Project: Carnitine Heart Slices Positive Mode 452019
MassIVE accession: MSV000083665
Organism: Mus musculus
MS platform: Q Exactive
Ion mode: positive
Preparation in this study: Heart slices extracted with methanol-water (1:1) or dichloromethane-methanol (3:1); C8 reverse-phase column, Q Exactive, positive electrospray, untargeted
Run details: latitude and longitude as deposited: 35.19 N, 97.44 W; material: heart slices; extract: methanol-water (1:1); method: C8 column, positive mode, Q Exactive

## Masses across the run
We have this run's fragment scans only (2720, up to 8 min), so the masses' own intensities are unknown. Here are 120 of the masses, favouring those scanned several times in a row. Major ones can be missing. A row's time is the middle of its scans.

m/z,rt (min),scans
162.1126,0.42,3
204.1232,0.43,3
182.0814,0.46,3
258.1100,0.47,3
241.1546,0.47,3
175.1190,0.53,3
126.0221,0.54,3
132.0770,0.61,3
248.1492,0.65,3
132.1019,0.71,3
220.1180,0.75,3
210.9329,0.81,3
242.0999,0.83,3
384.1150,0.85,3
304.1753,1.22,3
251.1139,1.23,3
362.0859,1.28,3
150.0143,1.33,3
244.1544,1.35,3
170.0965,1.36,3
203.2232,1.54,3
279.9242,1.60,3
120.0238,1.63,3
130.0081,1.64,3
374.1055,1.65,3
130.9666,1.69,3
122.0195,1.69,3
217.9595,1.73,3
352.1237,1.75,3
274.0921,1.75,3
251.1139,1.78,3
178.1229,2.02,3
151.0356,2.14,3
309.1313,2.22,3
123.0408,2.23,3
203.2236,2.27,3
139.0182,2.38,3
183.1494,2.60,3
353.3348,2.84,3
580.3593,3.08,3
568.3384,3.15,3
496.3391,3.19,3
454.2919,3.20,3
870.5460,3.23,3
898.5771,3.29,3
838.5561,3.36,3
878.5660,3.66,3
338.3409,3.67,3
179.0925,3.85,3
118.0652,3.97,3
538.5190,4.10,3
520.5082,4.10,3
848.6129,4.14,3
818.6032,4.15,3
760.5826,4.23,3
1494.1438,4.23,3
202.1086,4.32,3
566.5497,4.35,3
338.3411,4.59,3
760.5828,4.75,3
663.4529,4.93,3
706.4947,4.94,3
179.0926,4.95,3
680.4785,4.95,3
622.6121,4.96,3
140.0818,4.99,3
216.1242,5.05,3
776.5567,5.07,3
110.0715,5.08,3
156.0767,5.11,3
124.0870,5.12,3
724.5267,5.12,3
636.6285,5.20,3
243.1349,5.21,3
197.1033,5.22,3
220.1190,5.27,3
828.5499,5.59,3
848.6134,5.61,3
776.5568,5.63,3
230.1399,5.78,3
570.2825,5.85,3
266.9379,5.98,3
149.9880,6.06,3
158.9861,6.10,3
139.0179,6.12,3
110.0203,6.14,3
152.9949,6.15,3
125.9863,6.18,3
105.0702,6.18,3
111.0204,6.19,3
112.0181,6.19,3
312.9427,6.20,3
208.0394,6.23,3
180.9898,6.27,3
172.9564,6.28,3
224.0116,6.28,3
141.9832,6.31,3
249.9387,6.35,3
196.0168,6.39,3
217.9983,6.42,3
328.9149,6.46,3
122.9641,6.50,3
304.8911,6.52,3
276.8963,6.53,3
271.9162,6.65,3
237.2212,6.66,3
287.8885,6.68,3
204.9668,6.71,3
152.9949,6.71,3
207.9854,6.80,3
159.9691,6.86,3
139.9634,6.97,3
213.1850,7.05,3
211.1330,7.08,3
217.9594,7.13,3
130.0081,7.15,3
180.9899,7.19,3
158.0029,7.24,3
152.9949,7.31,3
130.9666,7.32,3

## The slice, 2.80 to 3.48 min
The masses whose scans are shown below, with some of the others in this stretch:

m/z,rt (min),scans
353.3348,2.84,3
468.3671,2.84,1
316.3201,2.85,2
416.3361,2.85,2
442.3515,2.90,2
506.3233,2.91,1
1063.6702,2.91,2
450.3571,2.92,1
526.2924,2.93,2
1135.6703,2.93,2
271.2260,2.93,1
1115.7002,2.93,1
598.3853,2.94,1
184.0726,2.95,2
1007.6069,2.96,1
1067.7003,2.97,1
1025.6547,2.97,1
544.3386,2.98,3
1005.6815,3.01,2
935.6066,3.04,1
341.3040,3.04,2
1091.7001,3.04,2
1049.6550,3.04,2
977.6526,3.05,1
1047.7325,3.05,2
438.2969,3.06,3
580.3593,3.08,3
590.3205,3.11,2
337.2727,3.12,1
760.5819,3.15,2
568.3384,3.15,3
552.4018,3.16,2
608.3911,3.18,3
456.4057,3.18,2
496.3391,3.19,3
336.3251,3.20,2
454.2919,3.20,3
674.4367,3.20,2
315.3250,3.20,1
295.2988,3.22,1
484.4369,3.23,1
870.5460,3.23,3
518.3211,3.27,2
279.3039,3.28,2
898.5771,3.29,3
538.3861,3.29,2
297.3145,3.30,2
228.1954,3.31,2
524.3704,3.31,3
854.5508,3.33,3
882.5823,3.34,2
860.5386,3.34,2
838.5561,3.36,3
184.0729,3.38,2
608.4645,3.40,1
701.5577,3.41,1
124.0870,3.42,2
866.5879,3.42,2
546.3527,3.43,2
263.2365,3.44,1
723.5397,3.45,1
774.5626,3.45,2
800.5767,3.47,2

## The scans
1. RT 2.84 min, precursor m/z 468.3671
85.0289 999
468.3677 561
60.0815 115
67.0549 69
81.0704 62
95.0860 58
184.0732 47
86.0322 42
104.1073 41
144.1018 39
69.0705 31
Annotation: Fragments are those of a acylcarnitine. Mass fits CAR 20:2;O, C27H49NO5, as [M+H]+. The places of the oxygens and of any double bond are not determined.
Fragment ions:
468.3677 = C27H50NO5+ (precursor)
104.1073 = C5H14NO+
95.0860 = C7H11+
85.0289 = C4H5O2+
81.0704 = C6H9+
67.0549 = C5H7+
60.0815 = C3H10N+

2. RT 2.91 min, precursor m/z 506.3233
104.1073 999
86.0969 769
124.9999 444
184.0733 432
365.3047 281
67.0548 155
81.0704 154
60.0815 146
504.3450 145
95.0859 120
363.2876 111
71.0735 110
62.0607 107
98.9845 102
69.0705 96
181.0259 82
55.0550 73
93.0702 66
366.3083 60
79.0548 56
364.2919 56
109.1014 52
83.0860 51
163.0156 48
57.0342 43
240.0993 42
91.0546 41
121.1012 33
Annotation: Appears at about the same time as scan 1, and the two masses fit one molecule, C27H49NO5, as [M+H]+ there and [M+K]+ here. Going by this scan only: Level 4: C25H49NO7P+.
Fragment ions:
365.3047 = C23H41O3+
240.0993 = C8H19NO5P+
184.0733 = C5H15NO4P+
181.0259 = C5H10O5P+
163.0156 = C5H8O4P+
124.9999 = C2H6O4P+
109.1014 = C8H13+
104.1073 = C5H14NO+
98.9845 = H4O4P+
95.0859 = C7H11+
93.0702 = C7H9+
91.0546 = C7H7+
86.0969 = C5H12N+
83.0860 = C6H11+
81.0704 = C6H9+
79.0548 = C6H7+
69.0705 = C5H9+
67.0548 = C5H7+
62.0607 = C2H8NO+
60.0815 = C3H10N+
57.0342 = C3H5O+
55.0550 = C4H7+

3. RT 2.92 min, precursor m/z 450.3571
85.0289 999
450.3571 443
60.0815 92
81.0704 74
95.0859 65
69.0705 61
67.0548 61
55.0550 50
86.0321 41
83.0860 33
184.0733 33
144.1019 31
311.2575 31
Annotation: acylcarnitine; CAR 20:3; C27H47NO4; [M+H]+. Double-bond position and branching are not determined.
Fragment ions:
450.3571 = C27H48NO4+ (precursor)
95.0859 = C7H11+
85.0289 = C4H5O2+
81.0704 = C6H9+
69.0705 = C5H9+
67.0548 = C5H7+
60.0815 = C3H10N+
55.0550 = C4H7+

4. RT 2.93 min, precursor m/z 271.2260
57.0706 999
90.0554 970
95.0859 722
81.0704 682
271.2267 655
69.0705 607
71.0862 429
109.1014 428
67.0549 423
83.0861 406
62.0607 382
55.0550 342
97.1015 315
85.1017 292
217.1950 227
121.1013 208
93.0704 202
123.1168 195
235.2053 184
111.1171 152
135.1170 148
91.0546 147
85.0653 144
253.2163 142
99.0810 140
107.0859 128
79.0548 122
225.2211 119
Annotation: The ion is C16H31O3+. (p = 0.95).
Fragment ions:
271.2267 = C16H31O3+ (precursor)
253.2163 = C16H29O2+ loss of H2O
235.2053 = C16H27O+ loss of 2 H2O
225.2211 = C15H29O+ loss of CH2O2
217.1950 = C16H25+ loss of 3 H2O
135.1170 = C10H15+
123.1168 = C9H15+
121.1013 = C9H13+
111.1171 = C8H15+
109.1014 = C8H13+
107.0859 = C8H11+
99.0810 = C6H11O+
97.1015 = C7H13+
95.0859 = C7H11+
93.0704 = C7H9+
91.0546 = C7H7+
85.1017 = C6H13+
85.0653 = C5H9O+
83.0861 = C6H11+
81.0704 = C6H9+
79.0548 = C6H7+
71.0862 = C5H11+
69.0705 = C5H9+
67.0549 = C5H7+
57.0706 = C4H9+
55.0550 = C4H7+

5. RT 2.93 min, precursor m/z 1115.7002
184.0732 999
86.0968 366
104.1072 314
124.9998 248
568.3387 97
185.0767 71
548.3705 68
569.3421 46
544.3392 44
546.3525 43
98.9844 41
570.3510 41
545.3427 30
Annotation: Low-mass fragments fit 104.1072 C5H14NO+, 86.0968 C5H12N+.

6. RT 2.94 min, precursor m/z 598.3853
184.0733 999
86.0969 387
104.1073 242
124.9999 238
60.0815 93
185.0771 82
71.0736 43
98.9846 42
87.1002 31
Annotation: Level 3: LPC 24:5 | C32H56NO7P | [M+H]+.
Fragment ions:
184.0733 = C5H15NO4P+
124.9999 = C2H6O4P+
104.1073 = C5H14NO+
98.9846 = H4O4P+
86.0969 = C5H12N+
60.0815 = C3H10N+

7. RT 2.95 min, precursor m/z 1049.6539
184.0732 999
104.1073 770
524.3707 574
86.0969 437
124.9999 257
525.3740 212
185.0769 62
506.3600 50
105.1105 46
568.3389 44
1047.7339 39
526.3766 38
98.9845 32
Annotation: Low-mass fragments fit 104.1073 C5H14NO+, 86.0969 C5H12N+.

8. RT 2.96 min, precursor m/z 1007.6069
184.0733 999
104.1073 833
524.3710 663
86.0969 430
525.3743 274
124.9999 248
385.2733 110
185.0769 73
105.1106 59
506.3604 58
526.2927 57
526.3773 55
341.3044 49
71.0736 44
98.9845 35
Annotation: Low-mass fragments fit 104.1073 C5H14NO+, 86.0969 C5H12N+.

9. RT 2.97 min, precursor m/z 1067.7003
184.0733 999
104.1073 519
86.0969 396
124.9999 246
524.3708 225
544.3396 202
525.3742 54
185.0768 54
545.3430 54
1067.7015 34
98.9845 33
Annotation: Low-mass fragments fit 104.1073 C5H14NO+, 86.0969 C5H12N+.

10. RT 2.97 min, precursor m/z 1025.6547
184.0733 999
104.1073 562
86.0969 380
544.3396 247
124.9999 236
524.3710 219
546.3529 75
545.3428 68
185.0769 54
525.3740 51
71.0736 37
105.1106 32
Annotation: Low-mass fragments fit 104.1073 C5H14NO+, 86.0969 C5H12N+.

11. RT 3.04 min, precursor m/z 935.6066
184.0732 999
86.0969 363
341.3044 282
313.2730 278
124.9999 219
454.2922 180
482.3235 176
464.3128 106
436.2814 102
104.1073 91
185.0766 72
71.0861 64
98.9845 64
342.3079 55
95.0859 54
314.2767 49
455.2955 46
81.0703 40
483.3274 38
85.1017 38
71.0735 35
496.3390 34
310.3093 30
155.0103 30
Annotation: Tentatively the lipid LPE 17:0 (C22H46NO7P, [2M+H]+). This ion alone may not settle the call. (p = 0.69).
Fragment ions:
464.3128 = C27H44O6+•
436.2814 = C25H40O6+•
184.0732 = C5H15NO4P+
124.9999 = C2H6O4P+
104.1073 = C5H14NO+
98.9845 = H4O4P+
95.0859 = C7H11+
86.0969 = C5H12N+
71.0861 = C5H11+

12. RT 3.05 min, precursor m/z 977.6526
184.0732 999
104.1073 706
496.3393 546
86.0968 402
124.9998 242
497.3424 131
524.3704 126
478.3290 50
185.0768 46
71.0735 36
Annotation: Low-mass fragments fit 104.1073 C5H14NO+, 86.0968 C5H12N+.

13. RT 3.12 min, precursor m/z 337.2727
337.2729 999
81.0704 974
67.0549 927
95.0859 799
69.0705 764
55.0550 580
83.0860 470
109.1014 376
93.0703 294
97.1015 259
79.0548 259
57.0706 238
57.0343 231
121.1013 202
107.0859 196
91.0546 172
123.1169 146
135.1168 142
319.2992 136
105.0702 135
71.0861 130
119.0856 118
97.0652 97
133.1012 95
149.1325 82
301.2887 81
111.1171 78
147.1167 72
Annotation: The ion is C21H37O3+. (p = 1.00).
Fragment ions:
337.2729 = C21H37O3+ (precursor)
149.1325 = C11H17+
147.1167 = C11H15+
135.1168 = C10H15+
133.1012 = C10H13+
123.1169 = C9H15+
121.1013 = C9H13+
119.0856 = C9H11+
111.1171 = C8H15+
109.1014 = C8H13+
107.0859 = C8H11+
105.0702 = C8H9+
97.1015 = C7H13+
97.0652 = C6H9O+
95.0859 = C7H11+
93.0703 = C7H9+
91.0546 = C7H7+
83.0860 = C6H11+
81.0704 = C6H9+
79.0548 = C6H7+
71.0861 = C5H11+
69.0705 = C5H9+
67.0549 = C5H7+
57.0706 = C4H9+
57.0343 = C3H5O+
55.0550 = C4H7+

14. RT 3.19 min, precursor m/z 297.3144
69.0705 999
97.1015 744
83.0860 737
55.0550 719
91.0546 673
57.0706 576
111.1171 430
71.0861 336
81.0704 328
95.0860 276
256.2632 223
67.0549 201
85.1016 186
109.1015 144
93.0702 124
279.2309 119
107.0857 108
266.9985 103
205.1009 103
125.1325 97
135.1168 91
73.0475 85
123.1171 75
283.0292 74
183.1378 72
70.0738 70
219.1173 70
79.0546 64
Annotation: The ion is C20H41O+. (p = 1.00).
Fragment ions:
125.1325 = C9H17+
123.1171 = C9H15+
111.1171 = C8H15+
109.1015 = C8H13+
97.1015 = C7H13+
95.0860 = C7H11+
85.1016 = C6H13+
83.0860 = C6H11+
81.0704 = C6H9+
71.0861 = C5H11+
69.0705 = C5H9+
67.0549 = C5H7+
57.0706 = C4H9+
55.0550 = C4H7+

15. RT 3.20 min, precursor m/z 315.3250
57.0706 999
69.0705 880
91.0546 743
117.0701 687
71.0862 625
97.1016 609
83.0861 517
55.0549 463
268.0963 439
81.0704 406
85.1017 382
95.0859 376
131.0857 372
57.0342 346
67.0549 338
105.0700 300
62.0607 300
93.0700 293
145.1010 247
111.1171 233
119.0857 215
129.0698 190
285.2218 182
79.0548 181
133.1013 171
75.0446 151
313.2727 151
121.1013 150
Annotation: The ion is C20H43O2+. This ion alone may not settle the call. (p = 0.94).
Fragment ions:
111.1171 = C8H15+
97.1016 = C7H13+
95.0859 = C7H11+
85.1017 = C6H13+
83.0861 = C6H11+
81.0704 = C6H9+
75.0446 = C3H7O2+
71.0862 = C5H11+
69.0705 = C5H9+
67.0549 = C5H7+
57.0706 = C4H9+
57.0342 = C3H5O+
55.0549 = C4H7+

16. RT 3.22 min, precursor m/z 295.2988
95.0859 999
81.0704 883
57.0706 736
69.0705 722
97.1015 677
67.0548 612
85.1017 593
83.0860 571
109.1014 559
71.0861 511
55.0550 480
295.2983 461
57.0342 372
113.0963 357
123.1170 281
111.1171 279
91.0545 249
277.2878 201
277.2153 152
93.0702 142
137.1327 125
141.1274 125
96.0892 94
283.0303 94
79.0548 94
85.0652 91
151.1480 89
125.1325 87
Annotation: The ion is C20H39O+. (p = 0.99).
Fragment ions:
295.2983 = C20H39O+ (precursor)
151.1480 = C11H19+
141.1274 = C9H17O+
137.1327 = C10H17+
125.1325 = C9H17+
123.1170 = C9H15+
113.0963 = C7H13O+
111.1171 = C8H15+
109.1014 = C8H13+
97.1015 = C7H13+
95.0859 = C7H11+
93.0702 = C7H9+
85.1017 = C6H13+
85.0652 = C5H9O+
83.0860 = C6H11+
81.0704 = C6H9+
79.0548 = C6H7+
71.0861 = C5H11+
69.0705 = C5H9+
67.0548 = C5H7+
57.0706 = C4H9+
57.0342 = C3H5O+
55.0550 = C4H7+

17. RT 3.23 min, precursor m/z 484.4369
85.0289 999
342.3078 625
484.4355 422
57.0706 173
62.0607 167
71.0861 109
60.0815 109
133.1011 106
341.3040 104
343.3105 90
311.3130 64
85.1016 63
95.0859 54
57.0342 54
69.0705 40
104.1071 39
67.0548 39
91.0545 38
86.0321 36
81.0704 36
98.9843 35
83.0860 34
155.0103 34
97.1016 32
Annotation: [M+H]+ of CAR 22:0, C29H57NO4 (rule-based lipid annotation). Branching and the place of the chain on the backbone are not determined.
Fragment ions:
484.4355 = C29H58NO4+ (precursor)
133.1011 = C10H13+
95.0859 = C7H11+
85.1016 = C6H13+
85.0289 = C4H5O2+
71.0861 = C5H11+
69.0705 = C5H9+
62.0607 = C2H8NO+
60.0815 = C3H10N+
57.0706 = C4H9+
57.0342 = C3H5O+

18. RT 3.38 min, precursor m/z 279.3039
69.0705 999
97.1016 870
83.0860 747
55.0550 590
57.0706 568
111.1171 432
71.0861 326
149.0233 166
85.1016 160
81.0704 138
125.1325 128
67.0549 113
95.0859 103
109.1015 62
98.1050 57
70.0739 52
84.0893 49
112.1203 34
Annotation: The ion is C20H39+. (p = 1.00).
Fragment ions:
125.1325 = C9H17+
111.1171 = C8H15+
109.1015 = C8H13+
97.1016 = C7H13+
95.0859 = C7H11+
85.1016 = C6H13+
83.0860 = C6H11+
81.0704 = C6H9+
71.0861 = C5H11+
69.0705 = C5H9+
67.0549 = C5H7+
57.0706 = C4H9+
55.0550 = C4H7+

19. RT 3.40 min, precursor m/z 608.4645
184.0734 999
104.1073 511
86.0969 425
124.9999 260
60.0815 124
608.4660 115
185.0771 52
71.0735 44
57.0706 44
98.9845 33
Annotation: lysophosphatidylcholine; LPC 24:0; C32H66NO7P; [M+H]+.
Fragment ions:
608.4660 = C32H67NO7P+ (precursor)
184.0734 = C5H15NO4P+
124.9999 = C2H6O4P+
104.1073 = C5H14NO+
86.0969 = C5H12N+
60.0815 = C3H10N+
57.0706 = C4H9+

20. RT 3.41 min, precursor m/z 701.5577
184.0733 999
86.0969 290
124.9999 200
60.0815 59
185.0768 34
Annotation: sphingomyelin; SM 34:2;O2; C39H77N2O6P; [M+H]+.
Fragment ions:
184.0733 = C5H15NO4P+
124.9999 = C2H6O4P+
86.0969 = C5H12N+
60.0815 = C3H10N+

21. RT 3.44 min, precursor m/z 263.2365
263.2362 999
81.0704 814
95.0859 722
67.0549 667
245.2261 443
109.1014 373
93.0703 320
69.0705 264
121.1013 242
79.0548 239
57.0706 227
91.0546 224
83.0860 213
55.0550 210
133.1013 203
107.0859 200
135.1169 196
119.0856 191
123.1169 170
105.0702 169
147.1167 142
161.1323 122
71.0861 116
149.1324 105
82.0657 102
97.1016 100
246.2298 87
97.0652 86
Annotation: The ion is C18H31O+. (p = 1.00). Class: Fatty Acyls.
Fragment ions:
263.2362 = C18H31O+ (precursor)
245.2261 = C18H29+ loss of H2O
161.1323 = C12H17+
149.1324 = C11H17+
147.1167 = C11H15+
135.1169 = C10H15+
133.1013 = C10H13+
123.1169 = C9H15+
121.1013 = C9H13+
119.0856 = C9H11+
109.1014 = C8H13+
107.0859 = C8H11+
105.0702 = C8H9+
97.1016 = C7H13+
97.0652 = C6H9O+
95.0859 = C7H11+
93.0703 = C7H9+
91.0546 = C7H7+
83.0860 = C6H11+
81.0704 = C6H9+
79.0548 = C6H7+
71.0861 = C5H11+
69.0705 = C5H9+
67.0549 = C5H7+
57.0706 = C4H9+
55.0550 = C4H7+

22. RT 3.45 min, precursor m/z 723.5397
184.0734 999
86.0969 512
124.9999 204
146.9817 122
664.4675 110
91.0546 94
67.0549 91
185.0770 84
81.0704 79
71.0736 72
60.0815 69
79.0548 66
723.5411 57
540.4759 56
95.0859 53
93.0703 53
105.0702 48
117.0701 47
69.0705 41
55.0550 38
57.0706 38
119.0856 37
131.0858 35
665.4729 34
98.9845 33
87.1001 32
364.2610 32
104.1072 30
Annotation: Comes out with scan 20, and together they fit one molecule, C39H77N2O6P, as [M+H]+ there and [M+Na]+ here. So this ion is probably C39H77N2NaO6P+.
Fragment ions:
723.5411 = C39H77N2NaO6P+ (precursor)
664.4675 = C36H68NNaO6P+ loss of C3H9N
540.4759 = C34H63NNaO2+
146.9817 = C2H5NaO4P+
117.0701 = C9H9+
105.0702 = C8H9+
95.0859 = C7H11+
93.0703 = C7H9+
91.0546 = C7H7+
86.0969 = C5H12N+
81.0704 = C6H9+
79.0548 = C6H7+
69.0705 = C5H9+
67.0549 = C5H7+
60.0815 = C3H10N+

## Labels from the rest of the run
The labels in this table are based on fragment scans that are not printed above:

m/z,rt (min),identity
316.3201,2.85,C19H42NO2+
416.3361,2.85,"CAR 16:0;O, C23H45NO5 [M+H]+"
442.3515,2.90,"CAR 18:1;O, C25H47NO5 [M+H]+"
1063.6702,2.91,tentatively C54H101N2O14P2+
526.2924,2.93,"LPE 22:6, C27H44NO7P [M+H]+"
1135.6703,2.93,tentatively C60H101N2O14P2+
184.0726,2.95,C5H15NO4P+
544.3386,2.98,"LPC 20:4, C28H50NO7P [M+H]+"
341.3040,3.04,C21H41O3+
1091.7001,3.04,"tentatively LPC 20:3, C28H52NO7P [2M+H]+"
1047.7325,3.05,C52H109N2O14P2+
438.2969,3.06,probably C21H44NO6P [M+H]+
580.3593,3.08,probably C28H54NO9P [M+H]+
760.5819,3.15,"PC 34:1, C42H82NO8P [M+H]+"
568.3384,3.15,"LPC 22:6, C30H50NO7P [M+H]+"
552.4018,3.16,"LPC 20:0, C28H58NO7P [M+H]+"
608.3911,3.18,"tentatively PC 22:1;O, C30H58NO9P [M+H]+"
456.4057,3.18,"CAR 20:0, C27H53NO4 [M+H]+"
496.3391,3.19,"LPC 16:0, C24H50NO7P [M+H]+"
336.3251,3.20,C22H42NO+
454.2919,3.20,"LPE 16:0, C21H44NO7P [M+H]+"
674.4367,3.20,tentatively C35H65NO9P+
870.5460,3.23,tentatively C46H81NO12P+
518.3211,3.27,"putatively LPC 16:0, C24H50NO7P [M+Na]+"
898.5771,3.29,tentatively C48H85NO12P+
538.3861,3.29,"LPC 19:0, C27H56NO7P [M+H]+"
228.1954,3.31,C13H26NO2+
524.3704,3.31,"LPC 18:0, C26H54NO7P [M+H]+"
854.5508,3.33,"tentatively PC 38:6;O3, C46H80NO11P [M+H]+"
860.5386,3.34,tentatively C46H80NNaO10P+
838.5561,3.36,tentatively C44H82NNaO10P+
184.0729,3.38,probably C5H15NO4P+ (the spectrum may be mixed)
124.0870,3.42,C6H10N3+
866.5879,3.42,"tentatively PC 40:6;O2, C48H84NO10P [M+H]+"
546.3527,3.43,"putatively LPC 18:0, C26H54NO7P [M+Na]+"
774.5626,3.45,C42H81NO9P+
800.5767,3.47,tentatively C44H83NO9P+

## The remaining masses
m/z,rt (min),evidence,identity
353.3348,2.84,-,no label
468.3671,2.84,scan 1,"CAR 20:2;O, C27H49NO5 [M+H]+"
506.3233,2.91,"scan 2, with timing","C25H49NO7P+, though it may just be [M+K]+ of the molecule that gives 468.3671 (CAR 20:2;O)"
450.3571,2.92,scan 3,"CAR 20:3, C27H47NO4 [M+H]+"
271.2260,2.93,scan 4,C16H31O3+
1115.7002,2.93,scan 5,no label
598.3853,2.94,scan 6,"LPC 24:5, C32H56NO7P [M+H]+"
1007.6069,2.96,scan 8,no label
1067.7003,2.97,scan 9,no label
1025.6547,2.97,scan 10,no label
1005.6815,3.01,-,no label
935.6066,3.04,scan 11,"tentatively LPE 17:0, C22H46NO7P [2M+H]+"
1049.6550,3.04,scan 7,no label
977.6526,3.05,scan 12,no label
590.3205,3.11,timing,probably [M+Na]+ of the molecule that gives 568.3384 (LPC 22:6)
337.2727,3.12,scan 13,C21H37O3+
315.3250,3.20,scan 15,probably C20H43O2+
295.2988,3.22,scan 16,C20H39O+
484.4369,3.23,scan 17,"CAR 22:0, C29H57NO4 [M+H]+"
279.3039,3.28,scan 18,C20H39+
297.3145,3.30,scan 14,C20H41O+
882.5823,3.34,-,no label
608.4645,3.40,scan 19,"LPC 24:0, C32H66NO7P [M+H]+"
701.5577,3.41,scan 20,"SM 34:2;O2, C39H77N2O6P [M+H]+"
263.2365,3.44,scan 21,C18H31O+
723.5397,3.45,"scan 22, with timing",probably [M+Na]+ of the molecule that gives 701.5577 (SM 34:2;O2)

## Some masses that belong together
- At 3.15 min, 2 masses probably come from one molecule, LPC 22:6 (C30H50NO7P): 568.3384 [M+H]+ and 590.3205 [M+Na]+.
- At 3.41 min, 2 masses probably come from one molecule, SM 34:2;O2 (C39H77N2O6P): 701.5577 [M+H]+ and 723.5397 [M+Na]+.